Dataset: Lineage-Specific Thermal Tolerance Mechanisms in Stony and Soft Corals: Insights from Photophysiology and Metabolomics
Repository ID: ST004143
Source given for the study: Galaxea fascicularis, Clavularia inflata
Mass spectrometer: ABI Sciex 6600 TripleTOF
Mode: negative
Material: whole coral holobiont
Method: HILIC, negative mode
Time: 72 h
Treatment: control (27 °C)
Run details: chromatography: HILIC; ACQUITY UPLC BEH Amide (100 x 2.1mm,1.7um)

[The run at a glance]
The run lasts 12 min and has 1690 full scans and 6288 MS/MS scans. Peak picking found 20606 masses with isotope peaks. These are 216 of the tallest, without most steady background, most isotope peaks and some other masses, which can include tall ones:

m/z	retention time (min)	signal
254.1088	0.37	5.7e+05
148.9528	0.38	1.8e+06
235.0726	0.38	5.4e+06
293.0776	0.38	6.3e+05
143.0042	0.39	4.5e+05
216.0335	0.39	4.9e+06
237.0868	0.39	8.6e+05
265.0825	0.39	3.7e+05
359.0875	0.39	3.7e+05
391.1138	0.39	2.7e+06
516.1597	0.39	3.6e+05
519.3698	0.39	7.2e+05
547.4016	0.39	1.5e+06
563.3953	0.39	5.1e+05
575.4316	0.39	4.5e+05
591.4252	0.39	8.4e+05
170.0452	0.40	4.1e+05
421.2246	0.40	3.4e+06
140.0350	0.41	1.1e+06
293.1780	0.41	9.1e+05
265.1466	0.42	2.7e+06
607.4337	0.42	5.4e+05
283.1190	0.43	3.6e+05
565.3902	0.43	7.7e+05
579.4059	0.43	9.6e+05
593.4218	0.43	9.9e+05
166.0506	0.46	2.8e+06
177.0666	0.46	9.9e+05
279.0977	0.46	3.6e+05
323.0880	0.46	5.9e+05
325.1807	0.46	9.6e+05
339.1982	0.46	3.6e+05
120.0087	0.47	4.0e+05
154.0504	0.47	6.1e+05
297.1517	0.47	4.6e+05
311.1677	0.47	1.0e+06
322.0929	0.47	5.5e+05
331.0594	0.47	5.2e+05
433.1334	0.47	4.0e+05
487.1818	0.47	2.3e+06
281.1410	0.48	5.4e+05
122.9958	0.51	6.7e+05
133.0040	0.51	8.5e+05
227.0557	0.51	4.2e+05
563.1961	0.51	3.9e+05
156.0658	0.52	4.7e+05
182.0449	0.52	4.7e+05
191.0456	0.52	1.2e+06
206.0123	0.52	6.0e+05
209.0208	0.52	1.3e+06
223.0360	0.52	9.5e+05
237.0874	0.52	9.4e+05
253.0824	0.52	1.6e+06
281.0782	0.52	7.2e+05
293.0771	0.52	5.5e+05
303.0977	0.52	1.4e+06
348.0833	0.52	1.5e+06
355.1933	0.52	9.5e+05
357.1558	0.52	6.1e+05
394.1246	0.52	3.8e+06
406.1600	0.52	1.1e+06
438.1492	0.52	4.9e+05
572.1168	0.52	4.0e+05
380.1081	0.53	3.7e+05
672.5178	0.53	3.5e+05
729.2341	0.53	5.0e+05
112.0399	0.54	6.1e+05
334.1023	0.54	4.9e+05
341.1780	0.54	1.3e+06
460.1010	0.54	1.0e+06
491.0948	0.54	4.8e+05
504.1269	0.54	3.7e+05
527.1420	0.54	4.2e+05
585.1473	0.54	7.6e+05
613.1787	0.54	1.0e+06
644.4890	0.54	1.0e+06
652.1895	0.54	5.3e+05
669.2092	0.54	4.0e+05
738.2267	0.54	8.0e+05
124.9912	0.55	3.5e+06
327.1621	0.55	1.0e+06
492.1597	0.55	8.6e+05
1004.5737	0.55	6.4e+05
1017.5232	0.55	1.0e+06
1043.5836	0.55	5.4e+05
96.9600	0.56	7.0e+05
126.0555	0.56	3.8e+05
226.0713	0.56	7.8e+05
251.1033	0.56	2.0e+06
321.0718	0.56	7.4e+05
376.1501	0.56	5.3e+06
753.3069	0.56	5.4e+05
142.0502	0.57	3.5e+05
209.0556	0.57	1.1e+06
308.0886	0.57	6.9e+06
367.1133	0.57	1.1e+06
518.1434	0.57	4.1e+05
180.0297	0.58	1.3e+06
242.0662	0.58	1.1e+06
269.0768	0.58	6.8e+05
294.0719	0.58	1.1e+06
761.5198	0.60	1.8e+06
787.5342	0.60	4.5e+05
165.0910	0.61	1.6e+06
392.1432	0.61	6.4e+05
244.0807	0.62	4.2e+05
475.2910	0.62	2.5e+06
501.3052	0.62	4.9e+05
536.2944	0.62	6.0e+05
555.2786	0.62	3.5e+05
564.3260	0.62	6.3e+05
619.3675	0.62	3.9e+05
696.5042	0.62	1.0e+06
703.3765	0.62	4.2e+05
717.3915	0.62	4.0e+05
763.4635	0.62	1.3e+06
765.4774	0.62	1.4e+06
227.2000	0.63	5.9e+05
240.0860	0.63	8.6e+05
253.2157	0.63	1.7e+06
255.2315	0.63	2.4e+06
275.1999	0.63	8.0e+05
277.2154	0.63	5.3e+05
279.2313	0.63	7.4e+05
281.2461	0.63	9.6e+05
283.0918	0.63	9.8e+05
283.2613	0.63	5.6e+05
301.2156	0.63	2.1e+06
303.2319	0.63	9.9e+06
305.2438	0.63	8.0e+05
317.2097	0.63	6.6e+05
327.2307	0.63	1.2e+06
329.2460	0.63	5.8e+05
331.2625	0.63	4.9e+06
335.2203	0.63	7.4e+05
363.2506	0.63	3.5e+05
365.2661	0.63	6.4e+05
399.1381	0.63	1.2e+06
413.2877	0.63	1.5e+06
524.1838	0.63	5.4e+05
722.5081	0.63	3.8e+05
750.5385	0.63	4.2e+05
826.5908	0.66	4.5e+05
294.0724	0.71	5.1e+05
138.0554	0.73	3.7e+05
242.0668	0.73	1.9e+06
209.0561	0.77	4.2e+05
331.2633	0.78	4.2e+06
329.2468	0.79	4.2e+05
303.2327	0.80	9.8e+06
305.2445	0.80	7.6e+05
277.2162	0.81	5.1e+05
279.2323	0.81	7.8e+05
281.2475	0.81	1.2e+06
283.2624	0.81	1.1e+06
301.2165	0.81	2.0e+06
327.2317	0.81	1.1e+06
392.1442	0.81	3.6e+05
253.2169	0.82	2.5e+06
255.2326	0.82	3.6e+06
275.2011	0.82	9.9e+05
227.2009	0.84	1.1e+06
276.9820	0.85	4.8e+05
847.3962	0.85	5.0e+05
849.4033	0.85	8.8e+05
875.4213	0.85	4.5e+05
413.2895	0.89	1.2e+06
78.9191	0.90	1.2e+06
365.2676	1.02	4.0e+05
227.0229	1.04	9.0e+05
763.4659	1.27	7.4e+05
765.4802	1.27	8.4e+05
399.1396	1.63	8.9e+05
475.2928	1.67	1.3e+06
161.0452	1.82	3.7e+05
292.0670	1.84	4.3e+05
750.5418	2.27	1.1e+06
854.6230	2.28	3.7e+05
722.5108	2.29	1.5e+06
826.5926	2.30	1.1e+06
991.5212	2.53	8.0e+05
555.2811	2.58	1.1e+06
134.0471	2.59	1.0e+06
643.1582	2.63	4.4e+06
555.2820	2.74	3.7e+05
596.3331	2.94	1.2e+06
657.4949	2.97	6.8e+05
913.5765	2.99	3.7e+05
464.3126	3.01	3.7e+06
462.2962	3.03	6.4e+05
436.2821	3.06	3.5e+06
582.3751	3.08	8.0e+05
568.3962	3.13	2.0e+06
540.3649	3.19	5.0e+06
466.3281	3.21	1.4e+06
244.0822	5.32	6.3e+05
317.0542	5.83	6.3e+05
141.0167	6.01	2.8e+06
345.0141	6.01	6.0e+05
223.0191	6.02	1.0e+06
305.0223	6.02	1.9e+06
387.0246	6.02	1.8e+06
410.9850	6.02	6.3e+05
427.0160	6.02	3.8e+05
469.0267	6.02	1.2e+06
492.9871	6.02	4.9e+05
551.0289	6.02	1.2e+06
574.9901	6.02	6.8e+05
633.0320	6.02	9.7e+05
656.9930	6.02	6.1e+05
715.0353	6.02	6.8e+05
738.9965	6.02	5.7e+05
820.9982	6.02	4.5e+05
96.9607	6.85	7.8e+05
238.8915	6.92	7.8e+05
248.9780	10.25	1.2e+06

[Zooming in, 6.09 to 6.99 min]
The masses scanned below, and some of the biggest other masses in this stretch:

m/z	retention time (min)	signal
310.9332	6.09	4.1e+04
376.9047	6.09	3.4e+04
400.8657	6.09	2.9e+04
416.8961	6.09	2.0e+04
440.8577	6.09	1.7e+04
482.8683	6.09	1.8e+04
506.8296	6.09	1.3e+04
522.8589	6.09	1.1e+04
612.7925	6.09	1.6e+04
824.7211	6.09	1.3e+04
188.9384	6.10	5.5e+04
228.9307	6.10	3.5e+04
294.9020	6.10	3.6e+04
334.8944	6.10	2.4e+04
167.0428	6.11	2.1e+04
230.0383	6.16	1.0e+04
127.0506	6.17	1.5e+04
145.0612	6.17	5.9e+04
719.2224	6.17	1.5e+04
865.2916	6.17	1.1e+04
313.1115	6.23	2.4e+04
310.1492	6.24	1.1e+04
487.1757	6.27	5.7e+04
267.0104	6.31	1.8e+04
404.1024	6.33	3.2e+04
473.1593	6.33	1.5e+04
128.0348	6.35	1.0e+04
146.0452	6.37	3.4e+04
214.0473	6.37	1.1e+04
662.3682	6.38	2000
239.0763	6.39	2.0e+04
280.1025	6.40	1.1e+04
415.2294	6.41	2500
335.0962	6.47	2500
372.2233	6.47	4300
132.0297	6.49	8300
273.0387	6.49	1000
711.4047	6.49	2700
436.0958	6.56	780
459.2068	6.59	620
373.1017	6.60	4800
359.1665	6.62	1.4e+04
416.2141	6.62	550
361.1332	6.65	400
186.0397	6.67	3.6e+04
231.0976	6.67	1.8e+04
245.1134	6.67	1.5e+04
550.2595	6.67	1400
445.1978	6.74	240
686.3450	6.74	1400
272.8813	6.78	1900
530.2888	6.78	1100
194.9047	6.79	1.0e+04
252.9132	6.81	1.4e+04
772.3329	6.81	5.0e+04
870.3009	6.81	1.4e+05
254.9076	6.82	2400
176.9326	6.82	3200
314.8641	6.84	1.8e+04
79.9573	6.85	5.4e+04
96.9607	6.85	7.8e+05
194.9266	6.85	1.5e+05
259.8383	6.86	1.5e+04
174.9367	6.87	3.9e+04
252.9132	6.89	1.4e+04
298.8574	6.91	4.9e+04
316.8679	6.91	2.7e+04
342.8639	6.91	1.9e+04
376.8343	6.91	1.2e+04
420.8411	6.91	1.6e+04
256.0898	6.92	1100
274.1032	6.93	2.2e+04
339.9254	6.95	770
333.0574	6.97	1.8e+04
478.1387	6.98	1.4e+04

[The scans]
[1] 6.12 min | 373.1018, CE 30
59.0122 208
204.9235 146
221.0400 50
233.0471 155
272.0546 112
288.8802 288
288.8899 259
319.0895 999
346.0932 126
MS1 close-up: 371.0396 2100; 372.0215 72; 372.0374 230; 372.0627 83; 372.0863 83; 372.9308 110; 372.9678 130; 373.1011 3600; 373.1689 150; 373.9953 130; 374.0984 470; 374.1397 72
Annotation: Precursor loses HCN to 346.0932. Small ions: 59.0122 C2H3O2-. Ranked ion formulas (unconfirmed): C22H17N2O2S- 0.13; C10H21N4O9S- 0.10.

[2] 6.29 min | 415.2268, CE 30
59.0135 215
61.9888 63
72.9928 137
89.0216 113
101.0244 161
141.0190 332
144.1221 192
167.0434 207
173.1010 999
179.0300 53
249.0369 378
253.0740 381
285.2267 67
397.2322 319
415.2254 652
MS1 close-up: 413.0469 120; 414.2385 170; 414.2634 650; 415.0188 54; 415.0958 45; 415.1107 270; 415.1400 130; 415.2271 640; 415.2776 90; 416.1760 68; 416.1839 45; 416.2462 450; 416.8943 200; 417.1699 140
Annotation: Composition C17H31N6O6-; not identified further. This scan alone may not settle the call.

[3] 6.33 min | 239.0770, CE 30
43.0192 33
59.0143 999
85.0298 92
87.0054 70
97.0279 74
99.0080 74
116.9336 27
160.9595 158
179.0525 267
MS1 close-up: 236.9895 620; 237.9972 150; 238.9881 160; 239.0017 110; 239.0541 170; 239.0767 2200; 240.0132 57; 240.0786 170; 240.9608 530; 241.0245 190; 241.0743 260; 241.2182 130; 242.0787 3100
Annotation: Composition C8H15O8-; not identified further. Estimated probability 1.00.
Peaks:
59.0143 C2H3O2-
85.0298 C4H5O2-
97.0279 C5H5O2-
99.0080 C4H3O3-

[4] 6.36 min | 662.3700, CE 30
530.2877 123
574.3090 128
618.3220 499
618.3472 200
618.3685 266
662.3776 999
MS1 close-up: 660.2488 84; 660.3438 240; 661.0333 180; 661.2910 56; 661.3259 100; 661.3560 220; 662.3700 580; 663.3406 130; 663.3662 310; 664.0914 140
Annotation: Ranked ion formulas (unconfirmed): C32H56NO13- 0.11.

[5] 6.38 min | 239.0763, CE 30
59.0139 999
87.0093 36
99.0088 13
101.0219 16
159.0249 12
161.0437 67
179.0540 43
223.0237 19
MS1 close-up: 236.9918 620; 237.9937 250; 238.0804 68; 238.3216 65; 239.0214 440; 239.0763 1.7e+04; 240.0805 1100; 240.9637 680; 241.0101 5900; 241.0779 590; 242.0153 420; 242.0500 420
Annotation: Composition C8H15O8-; not identified further. Estimated probability 1.00.
Peaks:
59.0139 C2H3O2-
161.0437 C6H9O5-
179.0540 C6H11O6-
Structure candidates for C6H12O6 [M+CH3COO]-, most likely first:
myo-Inositol, OC1C(O)C(O)C(O)C(O)C1O (30%)
not listed (70%)

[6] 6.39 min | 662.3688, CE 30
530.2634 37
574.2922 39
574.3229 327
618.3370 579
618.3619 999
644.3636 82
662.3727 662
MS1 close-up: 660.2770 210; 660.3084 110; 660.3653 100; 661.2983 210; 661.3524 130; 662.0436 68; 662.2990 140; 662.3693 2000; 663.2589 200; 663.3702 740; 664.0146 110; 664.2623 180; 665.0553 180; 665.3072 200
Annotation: Ranked ion formulas (unconfirmed): C39H52NO8- 0.24.

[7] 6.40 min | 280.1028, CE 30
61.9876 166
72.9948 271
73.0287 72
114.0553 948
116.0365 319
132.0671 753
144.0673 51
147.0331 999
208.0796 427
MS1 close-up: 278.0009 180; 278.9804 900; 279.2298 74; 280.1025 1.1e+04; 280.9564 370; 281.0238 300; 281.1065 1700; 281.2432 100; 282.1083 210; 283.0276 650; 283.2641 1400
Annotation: Composition C10H18NO8-; not identified further. Estimated probability 0.97.
Peaks:
72.9948 C2HO3-
73.0287 C3H5O2-
114.0553 C5H8NO2-
116.0365 C4H6NO3-
132.0671 C5H10NO3-
144.0673 C6H10NO3-

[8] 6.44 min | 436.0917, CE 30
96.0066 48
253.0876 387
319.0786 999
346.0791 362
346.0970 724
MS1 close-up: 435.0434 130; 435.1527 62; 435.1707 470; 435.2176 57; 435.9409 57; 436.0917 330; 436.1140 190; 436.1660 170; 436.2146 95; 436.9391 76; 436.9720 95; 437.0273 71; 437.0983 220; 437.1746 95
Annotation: No annotation. The spectrum may be mixed.

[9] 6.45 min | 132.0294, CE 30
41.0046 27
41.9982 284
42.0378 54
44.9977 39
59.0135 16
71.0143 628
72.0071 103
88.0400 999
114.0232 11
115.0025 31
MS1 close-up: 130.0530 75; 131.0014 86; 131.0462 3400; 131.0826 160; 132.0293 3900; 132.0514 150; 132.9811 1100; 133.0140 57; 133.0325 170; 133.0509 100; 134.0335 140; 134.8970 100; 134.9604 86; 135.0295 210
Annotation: Composition C4H6NO4-; not identified further. Estimated probability 1.00. Class: Carboxylic acids and derivatives.
Peaks:
41.9982 CNO-
71.0143 C3H3O2-
72.0071 C2H2NO2-
88.0400 C3H6NO2-

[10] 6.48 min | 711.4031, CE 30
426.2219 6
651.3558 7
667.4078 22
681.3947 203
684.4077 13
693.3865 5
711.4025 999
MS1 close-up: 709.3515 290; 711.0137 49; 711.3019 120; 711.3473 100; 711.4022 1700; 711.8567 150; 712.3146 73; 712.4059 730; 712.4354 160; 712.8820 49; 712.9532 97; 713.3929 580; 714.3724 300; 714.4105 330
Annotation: Precursor loses CH2O to 681.3947. Ranked ion formulas (unconfirmed): C43H59N4OS2- 0.11.

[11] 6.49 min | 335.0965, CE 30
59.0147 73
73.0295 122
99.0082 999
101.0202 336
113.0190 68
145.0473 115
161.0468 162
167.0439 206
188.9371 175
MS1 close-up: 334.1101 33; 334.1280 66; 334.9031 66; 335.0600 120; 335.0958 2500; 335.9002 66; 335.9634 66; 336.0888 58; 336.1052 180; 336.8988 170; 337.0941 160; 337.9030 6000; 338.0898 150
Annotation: Small ions: 73.0295 C3H5O2-, 59.0147 C2H3O2-.

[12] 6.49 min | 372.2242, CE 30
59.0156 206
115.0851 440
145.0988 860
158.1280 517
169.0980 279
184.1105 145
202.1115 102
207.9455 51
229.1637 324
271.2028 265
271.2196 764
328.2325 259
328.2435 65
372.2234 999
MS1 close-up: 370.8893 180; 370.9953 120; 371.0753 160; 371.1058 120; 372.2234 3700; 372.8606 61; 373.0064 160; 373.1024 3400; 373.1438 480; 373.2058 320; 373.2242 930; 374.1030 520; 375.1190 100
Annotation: Ion C16H30N5O5-, likely [M-H]- of C16H31N5O5; structure open. Estimated probability 0.98.
Peaks:
59.0156 C2H3O2-
145.0988 C6H13N2O2-
158.1280 C7H16N3O-
169.0980 C8H13N2O2-
271.2028 C14H27N2O3-
328.2325 C15H30N5O3-
372.2234 C16H30N5O5- (precursor)
Structure candidates for C16H31N5O5 [M-H]-, most likely first:
CC(NC(=O)C(N)C(C)C)C(=O)NCC(=O)NC(CCCCN)C(=O)O (in silico) (15%)
not listed (85%)

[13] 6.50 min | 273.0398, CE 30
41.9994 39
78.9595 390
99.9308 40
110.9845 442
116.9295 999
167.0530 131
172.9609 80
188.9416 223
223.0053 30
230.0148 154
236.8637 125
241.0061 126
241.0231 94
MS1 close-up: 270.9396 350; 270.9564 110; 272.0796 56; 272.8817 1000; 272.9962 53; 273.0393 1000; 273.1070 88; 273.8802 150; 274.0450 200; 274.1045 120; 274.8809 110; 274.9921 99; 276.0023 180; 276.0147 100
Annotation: Composition C7H14O9P-; not identified further. This scan alone may not settle the call. Some main peaks are unassigned, so the spectrum may be mixed. The spectrum may be mixed.

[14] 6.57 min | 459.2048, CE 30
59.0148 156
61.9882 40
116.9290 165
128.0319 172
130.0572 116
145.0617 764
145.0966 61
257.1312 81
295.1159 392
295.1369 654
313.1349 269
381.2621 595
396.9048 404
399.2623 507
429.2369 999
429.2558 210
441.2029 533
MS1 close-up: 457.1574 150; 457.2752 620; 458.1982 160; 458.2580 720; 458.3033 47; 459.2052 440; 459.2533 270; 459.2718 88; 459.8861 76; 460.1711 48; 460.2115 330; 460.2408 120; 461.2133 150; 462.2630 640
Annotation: Small ions: 145.0966 C6H13N2O2-, 59.0148 C2H3O2-.

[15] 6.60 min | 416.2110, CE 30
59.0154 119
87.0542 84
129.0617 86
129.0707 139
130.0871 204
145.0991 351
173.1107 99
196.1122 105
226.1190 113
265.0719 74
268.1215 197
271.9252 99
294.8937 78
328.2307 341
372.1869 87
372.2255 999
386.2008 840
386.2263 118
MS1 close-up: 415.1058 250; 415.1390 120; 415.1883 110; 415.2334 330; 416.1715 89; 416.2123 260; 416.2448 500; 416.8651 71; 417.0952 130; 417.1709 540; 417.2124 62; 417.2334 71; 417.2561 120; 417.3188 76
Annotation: Precursor loses CH2O to 386.2008. Small ions: 59.0154 C2H3O2-. The spectrum may be mixed.

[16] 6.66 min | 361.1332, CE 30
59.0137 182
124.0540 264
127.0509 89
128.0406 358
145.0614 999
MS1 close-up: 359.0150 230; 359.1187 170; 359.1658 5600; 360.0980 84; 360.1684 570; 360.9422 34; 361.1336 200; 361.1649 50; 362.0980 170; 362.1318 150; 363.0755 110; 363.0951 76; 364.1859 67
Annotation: Small ions: 59.0137 C2H3O2-. Ranked ion formulas (unconfirmed): C17H21N4O3S- 0.44.

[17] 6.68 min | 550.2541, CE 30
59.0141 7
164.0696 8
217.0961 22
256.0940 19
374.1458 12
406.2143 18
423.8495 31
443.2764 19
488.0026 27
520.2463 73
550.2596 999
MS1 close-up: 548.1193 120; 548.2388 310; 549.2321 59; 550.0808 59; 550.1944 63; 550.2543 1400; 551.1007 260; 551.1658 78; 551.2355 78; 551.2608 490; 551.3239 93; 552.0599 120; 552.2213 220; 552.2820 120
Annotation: Precursor loses CH2O to 520.2463. Small ions: 59.0141 C2H3O2-.

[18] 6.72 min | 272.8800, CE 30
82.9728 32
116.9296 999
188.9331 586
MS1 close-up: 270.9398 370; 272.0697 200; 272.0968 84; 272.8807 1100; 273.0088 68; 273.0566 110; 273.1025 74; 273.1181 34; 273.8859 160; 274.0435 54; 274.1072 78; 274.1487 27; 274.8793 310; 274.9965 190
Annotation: Reads as inorganic or metal-containing ion. This scan alone may not settle the call. Estimated probability 0.78.

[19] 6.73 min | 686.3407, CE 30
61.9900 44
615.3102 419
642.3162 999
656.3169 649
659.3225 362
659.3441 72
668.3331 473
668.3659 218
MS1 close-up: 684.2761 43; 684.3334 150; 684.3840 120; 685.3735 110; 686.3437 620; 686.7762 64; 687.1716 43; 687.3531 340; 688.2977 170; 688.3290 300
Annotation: Precursor loses H2O to 668.3331. Ranked ion formulas (unconfirmed): C41H49FNO7- 0.67; C39H48N3O8- 0.13. Assuming C41H49FNO7-: assigned ions: 668.3331 C41H47FNO6-, 659.3441 C40H48FO7-, 642.3162 C39H45FNO6-.

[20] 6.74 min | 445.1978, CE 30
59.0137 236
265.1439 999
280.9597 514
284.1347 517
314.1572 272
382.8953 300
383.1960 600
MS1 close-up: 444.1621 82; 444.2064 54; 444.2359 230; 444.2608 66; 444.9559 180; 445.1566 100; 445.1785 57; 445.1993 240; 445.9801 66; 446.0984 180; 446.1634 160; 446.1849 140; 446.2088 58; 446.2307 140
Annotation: Small ions: 59.0137 C2H3O2-. Ranked ion formulas (unconfirmed): C23H29N2O7- 0.09. The spectrum may be mixed.

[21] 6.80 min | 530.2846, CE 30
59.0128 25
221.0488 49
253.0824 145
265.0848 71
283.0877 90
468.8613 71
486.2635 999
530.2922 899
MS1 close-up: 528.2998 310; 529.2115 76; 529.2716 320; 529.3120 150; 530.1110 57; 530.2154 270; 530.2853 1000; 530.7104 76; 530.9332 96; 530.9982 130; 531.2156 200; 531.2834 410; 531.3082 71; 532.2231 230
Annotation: Ranked ion formulas (unconfirmed): C26H45NO8P- 0.39.

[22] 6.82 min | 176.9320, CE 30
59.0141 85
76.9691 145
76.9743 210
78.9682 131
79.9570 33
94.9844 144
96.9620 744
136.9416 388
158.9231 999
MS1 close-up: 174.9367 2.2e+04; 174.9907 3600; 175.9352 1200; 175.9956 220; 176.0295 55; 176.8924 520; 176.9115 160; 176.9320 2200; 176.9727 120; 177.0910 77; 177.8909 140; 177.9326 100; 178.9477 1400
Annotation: Reads as inorganic or metal-containing ion. Estimated probability 0.80.

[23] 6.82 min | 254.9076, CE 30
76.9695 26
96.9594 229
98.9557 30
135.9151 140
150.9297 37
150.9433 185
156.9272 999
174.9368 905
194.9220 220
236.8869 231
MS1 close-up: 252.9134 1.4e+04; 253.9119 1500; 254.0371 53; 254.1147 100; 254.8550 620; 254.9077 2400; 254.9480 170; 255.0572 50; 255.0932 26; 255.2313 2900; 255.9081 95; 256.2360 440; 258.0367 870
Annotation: Reads as inorganic or metal-containing ion. Estimated probability 0.80. The spectrum may be mixed.

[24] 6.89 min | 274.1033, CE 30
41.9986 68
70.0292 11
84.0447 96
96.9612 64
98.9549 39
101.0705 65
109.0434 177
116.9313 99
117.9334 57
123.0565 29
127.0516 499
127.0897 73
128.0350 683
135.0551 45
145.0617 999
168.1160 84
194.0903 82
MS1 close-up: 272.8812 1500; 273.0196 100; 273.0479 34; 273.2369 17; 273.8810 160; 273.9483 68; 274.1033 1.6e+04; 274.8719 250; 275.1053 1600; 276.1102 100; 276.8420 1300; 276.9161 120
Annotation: Composition C10H16N3O6-; not identified further. Estimated probability 1.00.
Peaks:
41.9986 CNO-
84.0447 C4H6NO-
101.0705 C4H9N2O-
127.0516 C5H7N2O2-
128.0350 C5H6NO3-
135.0551 C7H7N2O-
145.0617 C5H9N2O3-

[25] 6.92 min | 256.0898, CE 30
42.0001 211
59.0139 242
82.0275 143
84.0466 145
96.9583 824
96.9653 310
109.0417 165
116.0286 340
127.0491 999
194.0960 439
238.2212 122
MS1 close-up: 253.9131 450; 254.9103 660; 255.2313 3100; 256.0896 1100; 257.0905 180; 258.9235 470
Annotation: Precursor loses C5H7NO3 to 127.0491. Small ions: 84.0466 C4H6NO-, 59.0139 C2H3O2-.

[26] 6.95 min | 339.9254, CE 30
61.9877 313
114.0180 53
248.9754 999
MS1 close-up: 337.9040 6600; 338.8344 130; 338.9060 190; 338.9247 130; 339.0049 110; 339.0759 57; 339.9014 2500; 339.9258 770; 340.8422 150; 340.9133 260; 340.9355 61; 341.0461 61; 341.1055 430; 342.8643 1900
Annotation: Ion formula probably C9H4Cl2NO9-. Some main peaks are unassigned, so the spectrum may be mixed. The spectrum may be mixed.

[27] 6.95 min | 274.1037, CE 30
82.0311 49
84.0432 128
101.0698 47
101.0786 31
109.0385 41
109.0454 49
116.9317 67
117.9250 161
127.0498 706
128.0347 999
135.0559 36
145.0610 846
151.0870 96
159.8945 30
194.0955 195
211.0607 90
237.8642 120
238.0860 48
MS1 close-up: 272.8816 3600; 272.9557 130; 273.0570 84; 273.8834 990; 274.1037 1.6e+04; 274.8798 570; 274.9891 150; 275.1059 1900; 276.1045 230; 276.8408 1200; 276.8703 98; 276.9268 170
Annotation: Composition C10H16N3O6-; not identified further. Estimated probability 1.00.
Peaks:
82.0311 C4H4NO-
127.0498 C5H7N2O2-
128.0347 C5H6NO3-
145.0610 C5H9N2O3-
151.0870 C8H11N2O-
194.0955 C9H12N3O2-

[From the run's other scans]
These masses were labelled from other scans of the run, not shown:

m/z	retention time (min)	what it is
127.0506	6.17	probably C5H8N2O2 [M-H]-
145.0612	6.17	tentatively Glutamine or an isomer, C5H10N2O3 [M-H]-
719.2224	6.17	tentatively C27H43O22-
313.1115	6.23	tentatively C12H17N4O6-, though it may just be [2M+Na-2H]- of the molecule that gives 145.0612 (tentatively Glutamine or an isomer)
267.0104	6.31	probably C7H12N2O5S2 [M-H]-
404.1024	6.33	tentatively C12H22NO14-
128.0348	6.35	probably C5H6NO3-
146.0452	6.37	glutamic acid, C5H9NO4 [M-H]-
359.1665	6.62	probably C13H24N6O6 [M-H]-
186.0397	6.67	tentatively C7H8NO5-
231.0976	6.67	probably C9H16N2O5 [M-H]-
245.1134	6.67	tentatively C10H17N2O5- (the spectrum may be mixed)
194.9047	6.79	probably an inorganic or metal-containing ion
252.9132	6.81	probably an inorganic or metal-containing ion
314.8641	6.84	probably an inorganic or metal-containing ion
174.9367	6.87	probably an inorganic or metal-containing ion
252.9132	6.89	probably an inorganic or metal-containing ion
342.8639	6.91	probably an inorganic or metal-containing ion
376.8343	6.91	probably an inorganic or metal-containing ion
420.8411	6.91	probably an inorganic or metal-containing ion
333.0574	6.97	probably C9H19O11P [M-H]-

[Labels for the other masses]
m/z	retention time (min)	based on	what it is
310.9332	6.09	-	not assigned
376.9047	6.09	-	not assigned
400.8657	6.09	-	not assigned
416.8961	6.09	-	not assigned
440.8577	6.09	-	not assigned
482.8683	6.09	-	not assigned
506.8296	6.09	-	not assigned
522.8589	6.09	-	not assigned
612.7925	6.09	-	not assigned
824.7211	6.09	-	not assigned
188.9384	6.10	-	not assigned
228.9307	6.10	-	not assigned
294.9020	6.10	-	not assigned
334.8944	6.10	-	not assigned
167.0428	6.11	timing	probably [M+Na-2H]- of the molecule that gives 145.0612 (tentatively Glutamine or an isomer)
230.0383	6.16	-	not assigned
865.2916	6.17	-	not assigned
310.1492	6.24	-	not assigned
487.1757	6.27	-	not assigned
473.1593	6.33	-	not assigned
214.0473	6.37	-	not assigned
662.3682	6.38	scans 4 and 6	not assigned
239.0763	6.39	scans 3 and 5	C8H15O8-
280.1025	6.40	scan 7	C10H18NO8-
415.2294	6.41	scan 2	probably C17H31N6O6-
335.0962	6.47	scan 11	not assigned
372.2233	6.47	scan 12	probably C16H31N5O5 [M-H]-
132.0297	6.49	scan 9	C4H6NO4-
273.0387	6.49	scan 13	probably C7H14O9P- (the spectrum may be mixed)
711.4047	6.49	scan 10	not assigned
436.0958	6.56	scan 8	not assigned
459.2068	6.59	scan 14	not assigned
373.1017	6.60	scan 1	not assigned
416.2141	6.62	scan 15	not assigned
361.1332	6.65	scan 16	not assigned
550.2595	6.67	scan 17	not assigned
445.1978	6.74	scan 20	not assigned
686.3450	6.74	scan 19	not assigned
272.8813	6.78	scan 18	probably an inorganic or metal-containing ion
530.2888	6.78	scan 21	not assigned
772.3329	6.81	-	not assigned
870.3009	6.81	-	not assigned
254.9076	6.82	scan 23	probably an inorganic or metal-containing ion
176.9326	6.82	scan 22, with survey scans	probably an isotope peak of 174.9367
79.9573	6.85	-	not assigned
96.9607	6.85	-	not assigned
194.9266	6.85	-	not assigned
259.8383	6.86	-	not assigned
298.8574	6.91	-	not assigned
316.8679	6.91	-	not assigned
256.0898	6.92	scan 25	not assigned
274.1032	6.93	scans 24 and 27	C10H16N3O6-
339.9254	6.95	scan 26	tentatively C9H4Cl2NO9- (the spectrum may be mixed)
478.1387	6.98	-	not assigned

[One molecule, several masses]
- At 6.17 min, 2 masses probably come from one molecule, tentatively Glutamine or an isomer (C5H10N2O3): 145.0612 [M-H]- and 167.0428 [M+Na-2H]-.